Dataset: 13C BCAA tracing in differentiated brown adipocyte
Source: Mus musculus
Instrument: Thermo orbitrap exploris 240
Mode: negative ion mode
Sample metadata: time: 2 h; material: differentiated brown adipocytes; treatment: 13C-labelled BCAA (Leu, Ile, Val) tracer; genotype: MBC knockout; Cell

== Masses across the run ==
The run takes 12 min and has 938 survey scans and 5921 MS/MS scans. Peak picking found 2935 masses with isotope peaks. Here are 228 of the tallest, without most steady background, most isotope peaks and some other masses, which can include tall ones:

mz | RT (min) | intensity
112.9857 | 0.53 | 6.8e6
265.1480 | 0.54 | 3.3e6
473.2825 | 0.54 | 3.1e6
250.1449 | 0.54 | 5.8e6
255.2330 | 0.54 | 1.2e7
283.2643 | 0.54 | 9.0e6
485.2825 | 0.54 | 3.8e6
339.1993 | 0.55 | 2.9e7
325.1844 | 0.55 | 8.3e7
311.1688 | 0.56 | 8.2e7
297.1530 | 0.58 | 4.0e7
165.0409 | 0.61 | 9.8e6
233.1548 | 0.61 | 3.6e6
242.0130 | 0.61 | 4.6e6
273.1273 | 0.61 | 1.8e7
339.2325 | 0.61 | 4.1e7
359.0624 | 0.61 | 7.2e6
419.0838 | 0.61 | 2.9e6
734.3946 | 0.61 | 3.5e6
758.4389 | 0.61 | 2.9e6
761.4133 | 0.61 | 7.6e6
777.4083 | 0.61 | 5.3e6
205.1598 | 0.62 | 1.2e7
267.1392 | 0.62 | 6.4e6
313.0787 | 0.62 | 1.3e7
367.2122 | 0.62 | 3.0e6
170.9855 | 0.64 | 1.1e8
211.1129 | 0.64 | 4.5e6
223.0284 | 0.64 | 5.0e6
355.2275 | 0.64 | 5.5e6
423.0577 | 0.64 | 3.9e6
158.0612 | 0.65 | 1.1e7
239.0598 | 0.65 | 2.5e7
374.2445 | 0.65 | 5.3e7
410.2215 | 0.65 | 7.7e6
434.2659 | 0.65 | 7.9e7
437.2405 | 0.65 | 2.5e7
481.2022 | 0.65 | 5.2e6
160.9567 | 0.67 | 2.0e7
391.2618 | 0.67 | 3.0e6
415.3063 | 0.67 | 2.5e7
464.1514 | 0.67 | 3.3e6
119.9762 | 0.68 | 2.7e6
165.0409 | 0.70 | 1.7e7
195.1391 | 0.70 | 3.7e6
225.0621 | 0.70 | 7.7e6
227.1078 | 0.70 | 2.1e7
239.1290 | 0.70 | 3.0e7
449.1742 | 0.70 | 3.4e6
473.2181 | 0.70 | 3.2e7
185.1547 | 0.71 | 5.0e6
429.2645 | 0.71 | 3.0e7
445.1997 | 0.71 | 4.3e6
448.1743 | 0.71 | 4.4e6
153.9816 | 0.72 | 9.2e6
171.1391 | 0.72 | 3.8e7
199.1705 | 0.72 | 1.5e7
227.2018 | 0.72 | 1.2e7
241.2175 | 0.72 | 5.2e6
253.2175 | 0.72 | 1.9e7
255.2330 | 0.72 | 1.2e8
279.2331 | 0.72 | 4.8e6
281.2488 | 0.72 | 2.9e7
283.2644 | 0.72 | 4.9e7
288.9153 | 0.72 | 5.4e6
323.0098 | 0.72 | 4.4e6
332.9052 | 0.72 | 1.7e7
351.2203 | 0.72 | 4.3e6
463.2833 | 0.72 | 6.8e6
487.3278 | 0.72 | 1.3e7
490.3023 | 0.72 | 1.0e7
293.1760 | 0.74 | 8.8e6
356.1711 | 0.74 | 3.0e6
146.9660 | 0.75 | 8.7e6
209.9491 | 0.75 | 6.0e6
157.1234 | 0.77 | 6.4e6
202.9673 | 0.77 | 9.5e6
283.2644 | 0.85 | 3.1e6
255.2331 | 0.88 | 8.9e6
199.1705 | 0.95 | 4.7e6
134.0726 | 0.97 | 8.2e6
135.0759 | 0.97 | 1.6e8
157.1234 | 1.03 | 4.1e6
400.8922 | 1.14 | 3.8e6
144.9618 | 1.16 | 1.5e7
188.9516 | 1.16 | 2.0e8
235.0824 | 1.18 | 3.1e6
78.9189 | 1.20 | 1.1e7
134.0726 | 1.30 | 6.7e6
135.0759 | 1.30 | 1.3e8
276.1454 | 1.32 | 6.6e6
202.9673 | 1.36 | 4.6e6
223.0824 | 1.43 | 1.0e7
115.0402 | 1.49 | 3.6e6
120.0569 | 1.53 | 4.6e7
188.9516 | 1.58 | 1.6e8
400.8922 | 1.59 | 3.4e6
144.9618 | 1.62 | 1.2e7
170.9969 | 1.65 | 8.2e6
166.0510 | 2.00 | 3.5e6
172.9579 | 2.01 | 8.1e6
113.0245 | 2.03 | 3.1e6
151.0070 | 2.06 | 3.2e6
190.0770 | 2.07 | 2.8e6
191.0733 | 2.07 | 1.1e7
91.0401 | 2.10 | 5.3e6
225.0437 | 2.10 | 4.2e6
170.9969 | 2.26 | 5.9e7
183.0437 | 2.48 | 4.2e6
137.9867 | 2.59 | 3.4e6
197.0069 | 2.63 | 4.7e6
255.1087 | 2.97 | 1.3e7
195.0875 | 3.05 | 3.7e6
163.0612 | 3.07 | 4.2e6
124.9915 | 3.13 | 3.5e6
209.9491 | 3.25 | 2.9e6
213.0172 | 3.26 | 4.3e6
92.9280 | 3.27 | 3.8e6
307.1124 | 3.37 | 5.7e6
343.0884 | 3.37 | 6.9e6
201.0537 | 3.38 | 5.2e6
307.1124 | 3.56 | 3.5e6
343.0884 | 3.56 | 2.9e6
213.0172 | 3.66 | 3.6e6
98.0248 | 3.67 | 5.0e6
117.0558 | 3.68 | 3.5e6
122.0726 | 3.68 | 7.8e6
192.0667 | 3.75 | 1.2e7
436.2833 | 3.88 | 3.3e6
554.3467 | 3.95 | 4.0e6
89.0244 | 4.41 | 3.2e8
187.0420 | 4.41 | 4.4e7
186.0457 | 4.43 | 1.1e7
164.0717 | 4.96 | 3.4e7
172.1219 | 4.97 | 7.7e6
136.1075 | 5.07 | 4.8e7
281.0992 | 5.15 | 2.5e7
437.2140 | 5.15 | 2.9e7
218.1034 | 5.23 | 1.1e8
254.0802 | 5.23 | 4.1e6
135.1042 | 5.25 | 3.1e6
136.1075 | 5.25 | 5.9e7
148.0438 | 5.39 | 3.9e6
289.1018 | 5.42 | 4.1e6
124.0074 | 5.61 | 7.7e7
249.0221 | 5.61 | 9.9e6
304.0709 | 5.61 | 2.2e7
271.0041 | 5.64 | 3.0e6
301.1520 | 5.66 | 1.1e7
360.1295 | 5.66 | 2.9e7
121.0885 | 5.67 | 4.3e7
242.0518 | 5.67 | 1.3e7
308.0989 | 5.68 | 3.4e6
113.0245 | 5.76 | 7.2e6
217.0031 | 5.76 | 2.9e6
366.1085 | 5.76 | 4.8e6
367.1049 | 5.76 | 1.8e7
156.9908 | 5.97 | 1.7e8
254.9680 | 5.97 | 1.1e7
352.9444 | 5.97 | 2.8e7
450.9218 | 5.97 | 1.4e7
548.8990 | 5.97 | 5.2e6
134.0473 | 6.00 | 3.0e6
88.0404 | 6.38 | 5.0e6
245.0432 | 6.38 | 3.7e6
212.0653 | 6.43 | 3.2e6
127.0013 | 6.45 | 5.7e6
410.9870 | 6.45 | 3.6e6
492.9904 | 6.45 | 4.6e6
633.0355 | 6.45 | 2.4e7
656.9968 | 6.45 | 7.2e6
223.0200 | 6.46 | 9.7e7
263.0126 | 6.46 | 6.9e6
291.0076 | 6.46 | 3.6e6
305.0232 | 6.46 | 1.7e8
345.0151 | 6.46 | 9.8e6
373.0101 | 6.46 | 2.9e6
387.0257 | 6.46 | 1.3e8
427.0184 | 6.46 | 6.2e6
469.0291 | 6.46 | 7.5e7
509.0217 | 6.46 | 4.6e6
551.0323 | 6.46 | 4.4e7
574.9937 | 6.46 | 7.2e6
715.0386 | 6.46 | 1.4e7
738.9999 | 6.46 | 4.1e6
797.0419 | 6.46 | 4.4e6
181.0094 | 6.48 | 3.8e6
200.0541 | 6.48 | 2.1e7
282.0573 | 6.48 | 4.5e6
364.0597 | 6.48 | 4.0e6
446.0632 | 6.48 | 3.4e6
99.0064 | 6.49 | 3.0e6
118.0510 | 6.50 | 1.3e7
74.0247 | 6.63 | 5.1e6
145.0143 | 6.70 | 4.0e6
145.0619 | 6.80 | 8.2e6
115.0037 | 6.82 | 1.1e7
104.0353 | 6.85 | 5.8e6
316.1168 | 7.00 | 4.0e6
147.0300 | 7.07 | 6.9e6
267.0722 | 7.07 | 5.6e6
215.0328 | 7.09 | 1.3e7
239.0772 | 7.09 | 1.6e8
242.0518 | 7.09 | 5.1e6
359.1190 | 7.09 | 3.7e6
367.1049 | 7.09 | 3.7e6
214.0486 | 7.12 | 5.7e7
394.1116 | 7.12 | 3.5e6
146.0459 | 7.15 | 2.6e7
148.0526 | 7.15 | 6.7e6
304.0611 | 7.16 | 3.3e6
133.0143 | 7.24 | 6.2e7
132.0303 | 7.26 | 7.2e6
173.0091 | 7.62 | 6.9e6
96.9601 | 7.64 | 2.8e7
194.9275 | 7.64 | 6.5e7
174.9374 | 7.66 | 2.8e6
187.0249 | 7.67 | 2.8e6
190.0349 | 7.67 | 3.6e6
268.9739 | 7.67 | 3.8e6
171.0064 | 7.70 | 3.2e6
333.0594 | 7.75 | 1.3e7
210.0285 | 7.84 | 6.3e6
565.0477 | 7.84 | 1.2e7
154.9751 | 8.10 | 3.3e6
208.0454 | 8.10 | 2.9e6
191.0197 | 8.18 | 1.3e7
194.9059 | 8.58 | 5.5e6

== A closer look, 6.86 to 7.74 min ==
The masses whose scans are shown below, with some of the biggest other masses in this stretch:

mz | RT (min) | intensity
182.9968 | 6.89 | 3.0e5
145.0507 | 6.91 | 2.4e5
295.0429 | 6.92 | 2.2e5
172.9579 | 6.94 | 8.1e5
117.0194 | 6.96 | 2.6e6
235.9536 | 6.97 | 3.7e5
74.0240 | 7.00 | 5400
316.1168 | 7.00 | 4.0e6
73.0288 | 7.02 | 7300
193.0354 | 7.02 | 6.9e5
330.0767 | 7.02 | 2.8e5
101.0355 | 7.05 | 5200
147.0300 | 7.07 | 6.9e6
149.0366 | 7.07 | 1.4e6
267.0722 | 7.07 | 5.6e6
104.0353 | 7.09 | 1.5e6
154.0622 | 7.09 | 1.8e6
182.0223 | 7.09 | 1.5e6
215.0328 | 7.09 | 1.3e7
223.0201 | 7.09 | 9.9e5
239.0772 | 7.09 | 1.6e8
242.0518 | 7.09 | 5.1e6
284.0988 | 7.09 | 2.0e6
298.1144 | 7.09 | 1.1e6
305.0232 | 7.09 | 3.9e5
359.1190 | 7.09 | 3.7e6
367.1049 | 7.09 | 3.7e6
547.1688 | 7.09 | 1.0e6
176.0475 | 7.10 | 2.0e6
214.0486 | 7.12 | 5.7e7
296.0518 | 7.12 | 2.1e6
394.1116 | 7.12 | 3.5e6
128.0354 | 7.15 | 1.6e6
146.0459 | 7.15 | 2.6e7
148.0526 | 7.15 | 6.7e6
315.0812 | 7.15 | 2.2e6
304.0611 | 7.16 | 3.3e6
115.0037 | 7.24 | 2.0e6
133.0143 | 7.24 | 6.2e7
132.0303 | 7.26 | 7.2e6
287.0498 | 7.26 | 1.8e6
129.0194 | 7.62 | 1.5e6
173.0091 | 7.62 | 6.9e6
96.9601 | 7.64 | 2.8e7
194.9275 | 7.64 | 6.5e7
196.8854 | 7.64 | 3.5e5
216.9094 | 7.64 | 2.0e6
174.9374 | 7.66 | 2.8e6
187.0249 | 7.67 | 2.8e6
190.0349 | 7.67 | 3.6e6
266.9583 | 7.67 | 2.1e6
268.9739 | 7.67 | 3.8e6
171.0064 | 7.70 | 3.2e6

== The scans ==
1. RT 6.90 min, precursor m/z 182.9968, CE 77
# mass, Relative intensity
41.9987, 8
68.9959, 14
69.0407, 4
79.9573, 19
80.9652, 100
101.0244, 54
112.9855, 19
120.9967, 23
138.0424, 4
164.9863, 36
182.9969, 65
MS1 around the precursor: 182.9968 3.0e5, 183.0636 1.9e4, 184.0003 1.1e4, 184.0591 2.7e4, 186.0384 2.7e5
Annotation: The ion is C4H7O6S-.
Peak formulas, by exact mass: 80.9652: HO3S- loss of C4H6O3; 101.0244: C4H5O3- loss of H2O3S; 120.9967: C3H5O3S- loss of CH2O3; 164.9863: C4H5O5S- loss of H2O; 182.9969: precursor

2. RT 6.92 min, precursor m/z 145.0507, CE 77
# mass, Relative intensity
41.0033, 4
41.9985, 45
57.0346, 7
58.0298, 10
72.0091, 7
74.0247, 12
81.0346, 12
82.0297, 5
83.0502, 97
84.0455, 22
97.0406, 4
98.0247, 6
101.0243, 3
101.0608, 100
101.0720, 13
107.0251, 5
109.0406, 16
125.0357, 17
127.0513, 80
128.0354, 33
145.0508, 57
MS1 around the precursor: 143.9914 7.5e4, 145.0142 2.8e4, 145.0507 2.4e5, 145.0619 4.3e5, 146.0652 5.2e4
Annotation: The ion is C6H9O4-. The spectrum may be mixed.

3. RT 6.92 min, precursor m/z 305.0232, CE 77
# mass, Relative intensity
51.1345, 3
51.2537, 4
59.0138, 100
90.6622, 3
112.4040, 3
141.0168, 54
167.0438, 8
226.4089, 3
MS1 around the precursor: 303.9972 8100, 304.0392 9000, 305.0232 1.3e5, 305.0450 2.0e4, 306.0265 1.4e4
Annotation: Reads as salt cluster ion (C8H12O8Na3-). A better scan would help confirm this.

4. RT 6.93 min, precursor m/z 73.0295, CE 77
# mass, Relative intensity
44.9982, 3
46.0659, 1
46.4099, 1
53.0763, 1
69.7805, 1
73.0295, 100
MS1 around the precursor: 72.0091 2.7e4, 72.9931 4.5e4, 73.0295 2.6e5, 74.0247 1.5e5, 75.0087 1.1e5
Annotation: The ion is C3H5O2-.

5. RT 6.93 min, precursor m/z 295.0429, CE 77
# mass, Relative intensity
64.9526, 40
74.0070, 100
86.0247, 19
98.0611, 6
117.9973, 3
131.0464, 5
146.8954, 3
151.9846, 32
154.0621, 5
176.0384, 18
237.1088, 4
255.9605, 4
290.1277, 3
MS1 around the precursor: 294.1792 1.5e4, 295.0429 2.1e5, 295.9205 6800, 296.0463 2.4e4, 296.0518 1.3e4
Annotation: Ion C9H15N2O5S2-, likely [M-H]- of C9H16N2O5S2; structure open. Likely class: Carboxylic acids and derivatives.
Structure candidates for C9H16N2O5S2 [M-H]-, most likely first: 0.15 CCC(=O)NC(CSSCC(N)C(=O)O)C(=O)O (in silico); 0.06 CC(=O)COC(=O)C(N)CSSCC(N)C(=O)O; 0.79 other
Peak formulas, by exact mass: 64.9526: HS2-; 74.0070: C2H4NS-; 86.0247: C3H4NO2-; 98.0611: C5H8NO- loss of C4H7NO4S2; 131.0464: C4H7N2O3- loss of C5H8O2S2; 151.9846: C3H6NO2S2- loss of C6H9NO3; 176.0384: C6H10NO3S- loss of C3H5NO2S

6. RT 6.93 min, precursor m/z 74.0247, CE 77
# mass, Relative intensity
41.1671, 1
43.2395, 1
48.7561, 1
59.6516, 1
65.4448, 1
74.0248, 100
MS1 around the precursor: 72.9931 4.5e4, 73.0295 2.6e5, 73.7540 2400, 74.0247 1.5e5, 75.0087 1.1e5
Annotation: The ion is C2H4NO2-. A better scan would help confirm this.

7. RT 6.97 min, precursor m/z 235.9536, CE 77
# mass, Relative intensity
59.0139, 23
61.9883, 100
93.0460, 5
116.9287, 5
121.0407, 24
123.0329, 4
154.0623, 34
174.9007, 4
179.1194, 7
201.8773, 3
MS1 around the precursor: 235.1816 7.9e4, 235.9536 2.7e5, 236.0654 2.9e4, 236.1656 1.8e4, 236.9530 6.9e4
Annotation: Not annotated.

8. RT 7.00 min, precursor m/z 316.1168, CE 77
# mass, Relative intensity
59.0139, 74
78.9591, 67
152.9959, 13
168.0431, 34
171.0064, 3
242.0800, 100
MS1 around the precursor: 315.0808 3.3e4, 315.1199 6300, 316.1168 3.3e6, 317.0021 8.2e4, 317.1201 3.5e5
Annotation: The ion is C10H23NO8P-. Likely class: Glycerophospholipids.
Peak formulas, by exact mass: 59.0139: C2H3O2-; 78.9591: O3P-; 152.9959: C3H6O5P- loss of C7H17NO3; 168.0431: C4H11NO4P- loss of C6H12O4; 242.0800: C7H17NO6P- loss of C3H6O2

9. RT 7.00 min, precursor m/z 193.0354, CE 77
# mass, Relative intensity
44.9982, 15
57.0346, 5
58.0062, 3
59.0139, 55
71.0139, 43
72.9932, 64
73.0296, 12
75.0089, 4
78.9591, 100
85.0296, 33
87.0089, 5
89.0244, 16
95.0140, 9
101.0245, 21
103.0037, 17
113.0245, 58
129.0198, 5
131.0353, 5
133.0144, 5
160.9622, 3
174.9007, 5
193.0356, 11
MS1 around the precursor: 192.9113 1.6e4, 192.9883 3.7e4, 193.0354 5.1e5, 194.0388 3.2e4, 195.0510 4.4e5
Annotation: [M-H]- of C6H10O7; a weak lead is 2,3,4,5-tetrahydroxy-6-oxohexanoic acid, O=CC(O)C(O)C(O)C(O)C(=O)O or something close to it. Likely class: Organooxygen compounds.
Peak formulas, by exact mass: 44.9982: CHO2- loss of C5H8O5; 57.0346: C3H5O- loss of C3H4O6; 59.0139: C2H3O2- loss of C4H6O5; 71.0139: C3H3O2- loss of C3H6O5; 72.9932: C2HO3- loss of C4H8O4; 73.0296: C3H5O2- loss of C3H4O5; 85.0296: C4H5O2- loss of C2H4O5; 87.0089: C3H3O3- loss of C3H6O4; 89.0244: C3H5O3- loss of C3H4O4; 95.0140: C5H3O2-; 101.0245: C4H5O3- loss of C2H4O4; 103.0037: C3H3O4- loss of C3H6O3; 113.0245: C5H5O3- loss of CH4O4; 129.0198: C5H5O4- loss of CH2O2 + H2O; 131.0353: C5H7O4- loss of CH2O3; 133.0144: C4H5O5- loss of C2H4O2; 193.0356: precursor

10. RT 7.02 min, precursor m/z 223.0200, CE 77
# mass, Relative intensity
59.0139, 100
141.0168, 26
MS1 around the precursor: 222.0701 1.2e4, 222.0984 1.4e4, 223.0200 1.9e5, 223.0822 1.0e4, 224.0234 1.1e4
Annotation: Reads as salt cluster ion (C6H9O6Na2-).

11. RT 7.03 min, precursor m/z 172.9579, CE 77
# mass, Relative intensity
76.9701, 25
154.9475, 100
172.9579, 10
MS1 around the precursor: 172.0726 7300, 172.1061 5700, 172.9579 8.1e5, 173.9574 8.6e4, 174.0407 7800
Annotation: Likely inorganic or metal-containing ion.

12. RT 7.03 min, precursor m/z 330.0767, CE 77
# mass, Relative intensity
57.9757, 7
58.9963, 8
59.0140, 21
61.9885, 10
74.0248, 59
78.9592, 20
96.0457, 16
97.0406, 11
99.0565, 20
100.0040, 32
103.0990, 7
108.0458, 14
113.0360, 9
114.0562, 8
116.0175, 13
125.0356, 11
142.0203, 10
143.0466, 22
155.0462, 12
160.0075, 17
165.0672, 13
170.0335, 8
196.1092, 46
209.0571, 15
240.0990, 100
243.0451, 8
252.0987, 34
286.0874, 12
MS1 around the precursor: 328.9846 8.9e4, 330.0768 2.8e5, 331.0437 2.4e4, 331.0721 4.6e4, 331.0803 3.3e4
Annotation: Ion C12H16N3O6S-, likely [M-H]- of C12H17N3O6S; structure open. Likely class: Carboxylic acids and derivatives.
Peak formulas, by exact mass: 57.9757: CNS-; 58.9963: C2H3S-; 59.0140: C2H3O2-; 74.0248: C2H4NO2-; 96.0457: C5H6NO-; 97.0406: C4H5N2O-; 99.0565: C4H7N2O-; 100.0040: C3H2NO3-; 108.0458: C6H6NO-; 113.0360: C4H5N2O2-; 114.0562: C5H8NO2-; 116.0175: C4H6NOS-; 125.0356: C5H5N2O2-; 143.0466: C5H7N2O3- loss of C7H9NO3S; 155.0462: C6H7N2O3- loss of C6H9NO3S; 160.0075: C5H6NO3S- loss of C7H10N2O3; 165.0672: C8H9N2O2- loss of C4H7NO4S; 196.1092: C9H14N3O2- loss of C3H2O4S; 209.0571: C9H9N2O4- loss of C3H7NO2S; 240.0990: C10H14N3O4- loss of C2H2O2S; 243.0451: C9H11N2O4S- loss of C3H5NO2; 252.0987: C11H14N3O4- loss of CH2O2S; 286.0874: C11H16N3O4S- loss of CO2

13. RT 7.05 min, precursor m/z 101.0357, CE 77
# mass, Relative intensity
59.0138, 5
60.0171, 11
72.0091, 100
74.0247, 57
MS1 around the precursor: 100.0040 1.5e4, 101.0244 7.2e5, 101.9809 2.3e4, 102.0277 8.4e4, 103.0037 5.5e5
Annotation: Ion C3H5N2O2-, likely [M-H]- of C3H6N2O2; structure open.
Structure candidates for C3H6N2O2 [M-H]-, most likely first: 0.12 Cycloserine, NC1CONC1=O; 0.88 other
Peak formulas, by exact mass: 59.0138: C2H3O2- loss of CH2N2; 72.0091: C2H2NO2- loss of CH3N; 74.0247: C2H4NO2- loss of HCN

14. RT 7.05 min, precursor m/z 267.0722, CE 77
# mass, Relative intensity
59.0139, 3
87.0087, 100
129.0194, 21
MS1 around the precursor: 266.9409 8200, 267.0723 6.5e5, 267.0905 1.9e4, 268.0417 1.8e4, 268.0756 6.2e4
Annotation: The ion is C9H15O9-.
Peak formulas, by exact mass: 87.0087: C3H3O3- loss of C6H12O6; 129.0194: C5H5O4- loss of C4H10O5

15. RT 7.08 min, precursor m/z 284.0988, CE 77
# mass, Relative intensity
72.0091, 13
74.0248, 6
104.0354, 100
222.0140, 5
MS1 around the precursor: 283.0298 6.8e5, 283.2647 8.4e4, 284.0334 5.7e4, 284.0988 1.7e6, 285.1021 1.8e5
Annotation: Tentative composition C9H18NO9-. Likely class: Carboxylic acids and derivatives.
Peak formulas, by exact mass: 72.0091: C2H2NO2-; 74.0248: C2H4NO2-; 104.0354: C3H6NO3- loss of C6H12O6

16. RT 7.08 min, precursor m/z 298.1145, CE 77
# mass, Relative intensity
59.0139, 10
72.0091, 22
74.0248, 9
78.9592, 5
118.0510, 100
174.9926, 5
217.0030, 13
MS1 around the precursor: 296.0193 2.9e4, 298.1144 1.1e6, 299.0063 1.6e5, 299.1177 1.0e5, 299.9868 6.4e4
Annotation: The ion is C10H20NO9-.
Peak formulas, by exact mass: 59.0139: C2H3O2-; 72.0091: C2H2NO2-; 74.0248: C2H4NO2-; 118.0510: C4H8NO3- loss of C6H12O6

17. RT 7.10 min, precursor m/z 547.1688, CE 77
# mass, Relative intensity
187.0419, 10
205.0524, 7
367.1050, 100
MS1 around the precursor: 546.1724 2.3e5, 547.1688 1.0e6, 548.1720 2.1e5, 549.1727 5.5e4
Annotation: Ranked ion formulas (unconfirmed): C25H31N4O6S2- 0.20. Mass differences fit C6H12O6 to 367.1050.

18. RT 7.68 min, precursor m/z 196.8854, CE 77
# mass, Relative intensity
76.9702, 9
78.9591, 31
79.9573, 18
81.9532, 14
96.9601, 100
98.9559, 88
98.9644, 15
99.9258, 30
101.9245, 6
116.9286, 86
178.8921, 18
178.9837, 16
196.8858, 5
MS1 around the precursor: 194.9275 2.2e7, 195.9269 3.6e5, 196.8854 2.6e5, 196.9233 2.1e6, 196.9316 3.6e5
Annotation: Likely inorganic or metal-containing ion. The spectrum may be mixed.

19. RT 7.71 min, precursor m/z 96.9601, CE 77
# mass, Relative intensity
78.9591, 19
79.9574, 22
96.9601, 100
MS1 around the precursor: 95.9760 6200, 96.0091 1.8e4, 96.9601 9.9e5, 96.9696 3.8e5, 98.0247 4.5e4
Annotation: Likely inorganic or metal-containing ion. A better scan would help confirm this.

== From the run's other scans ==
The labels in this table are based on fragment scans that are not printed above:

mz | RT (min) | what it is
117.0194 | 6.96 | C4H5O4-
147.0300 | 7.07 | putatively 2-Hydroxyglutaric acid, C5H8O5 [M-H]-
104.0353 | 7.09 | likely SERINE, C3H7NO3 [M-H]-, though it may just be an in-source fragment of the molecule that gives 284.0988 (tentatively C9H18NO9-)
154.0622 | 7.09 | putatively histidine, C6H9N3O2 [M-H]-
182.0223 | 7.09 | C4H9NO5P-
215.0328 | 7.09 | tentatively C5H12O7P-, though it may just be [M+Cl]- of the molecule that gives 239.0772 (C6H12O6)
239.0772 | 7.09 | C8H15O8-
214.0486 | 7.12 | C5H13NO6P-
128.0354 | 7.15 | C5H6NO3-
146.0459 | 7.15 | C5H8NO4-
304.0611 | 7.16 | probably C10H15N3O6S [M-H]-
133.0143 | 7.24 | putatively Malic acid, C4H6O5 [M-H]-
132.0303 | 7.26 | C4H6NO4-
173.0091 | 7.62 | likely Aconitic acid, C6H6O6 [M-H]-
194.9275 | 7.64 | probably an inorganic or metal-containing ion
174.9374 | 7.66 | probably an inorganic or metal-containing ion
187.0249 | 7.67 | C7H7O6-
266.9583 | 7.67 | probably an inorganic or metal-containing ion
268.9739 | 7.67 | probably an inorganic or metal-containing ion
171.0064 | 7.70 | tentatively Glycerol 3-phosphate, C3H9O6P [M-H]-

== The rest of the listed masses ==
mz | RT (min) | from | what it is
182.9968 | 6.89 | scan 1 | C4H7O6S-
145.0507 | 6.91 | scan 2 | probably C6H9O4- (the spectrum may be mixed)
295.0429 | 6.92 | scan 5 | probably C9H16N2O5S2 [M-H]-
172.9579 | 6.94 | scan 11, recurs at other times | probably an inorganic or metal-containing ion (perhaps background, or a peak's tail)
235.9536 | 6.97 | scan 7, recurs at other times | no label (perhaps background, or a peak's tail)
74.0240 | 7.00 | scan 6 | probably C2H4NO2-
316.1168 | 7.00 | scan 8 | C10H23NO8P-
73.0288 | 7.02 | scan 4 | probably C3H5O2-
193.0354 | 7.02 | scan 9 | tentatively 2,3,4,5-tetrahydroxy-6-oxohexanoic acid or an isomer, C6H10O7 [M-H]-
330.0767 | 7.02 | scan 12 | probably C12H17N3O6S [M-H]-
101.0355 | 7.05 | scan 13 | probably C3H6N2O2 [M-H]-
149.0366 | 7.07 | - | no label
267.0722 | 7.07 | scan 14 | C9H15O9-
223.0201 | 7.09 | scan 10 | probably a salt cluster ion
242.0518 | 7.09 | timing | probably [M+NO3]- of the molecule that gives 239.0772 (C6H12O6)
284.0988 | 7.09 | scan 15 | tentatively C9H18NO9-
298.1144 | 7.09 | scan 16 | C10H20NO9-
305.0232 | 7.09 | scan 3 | probably a salt cluster ion
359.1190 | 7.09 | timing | probably [2M-H]- of the molecule that gives 239.0772 (C6H12O6)
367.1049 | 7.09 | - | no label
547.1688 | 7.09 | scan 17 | no label
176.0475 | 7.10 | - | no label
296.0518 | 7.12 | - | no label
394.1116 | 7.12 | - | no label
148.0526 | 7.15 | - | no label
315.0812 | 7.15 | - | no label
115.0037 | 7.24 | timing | probably [M-H-H2O]- of the molecule that gives 133.0143 (putatively Malic acid)
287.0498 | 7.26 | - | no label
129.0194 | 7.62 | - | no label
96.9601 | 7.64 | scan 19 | probably an inorganic or metal-containing ion
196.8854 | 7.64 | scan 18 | probably an inorganic or metal-containing ion
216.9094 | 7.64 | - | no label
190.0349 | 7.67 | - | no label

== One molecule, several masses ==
- At 7.09 min, 3 masses probably come from one molecule, C6H12O6: 239.0772 [M+CH3COO]-, 242.0518 [M+NO3]- and 359.1190 [2M-H]-.
- At 7.24 min, 2 masses probably come from one molecule, putatively Malic acid (C4H6O5): 133.0143 [M-H]- and 115.0037 [M-H-H2O]-.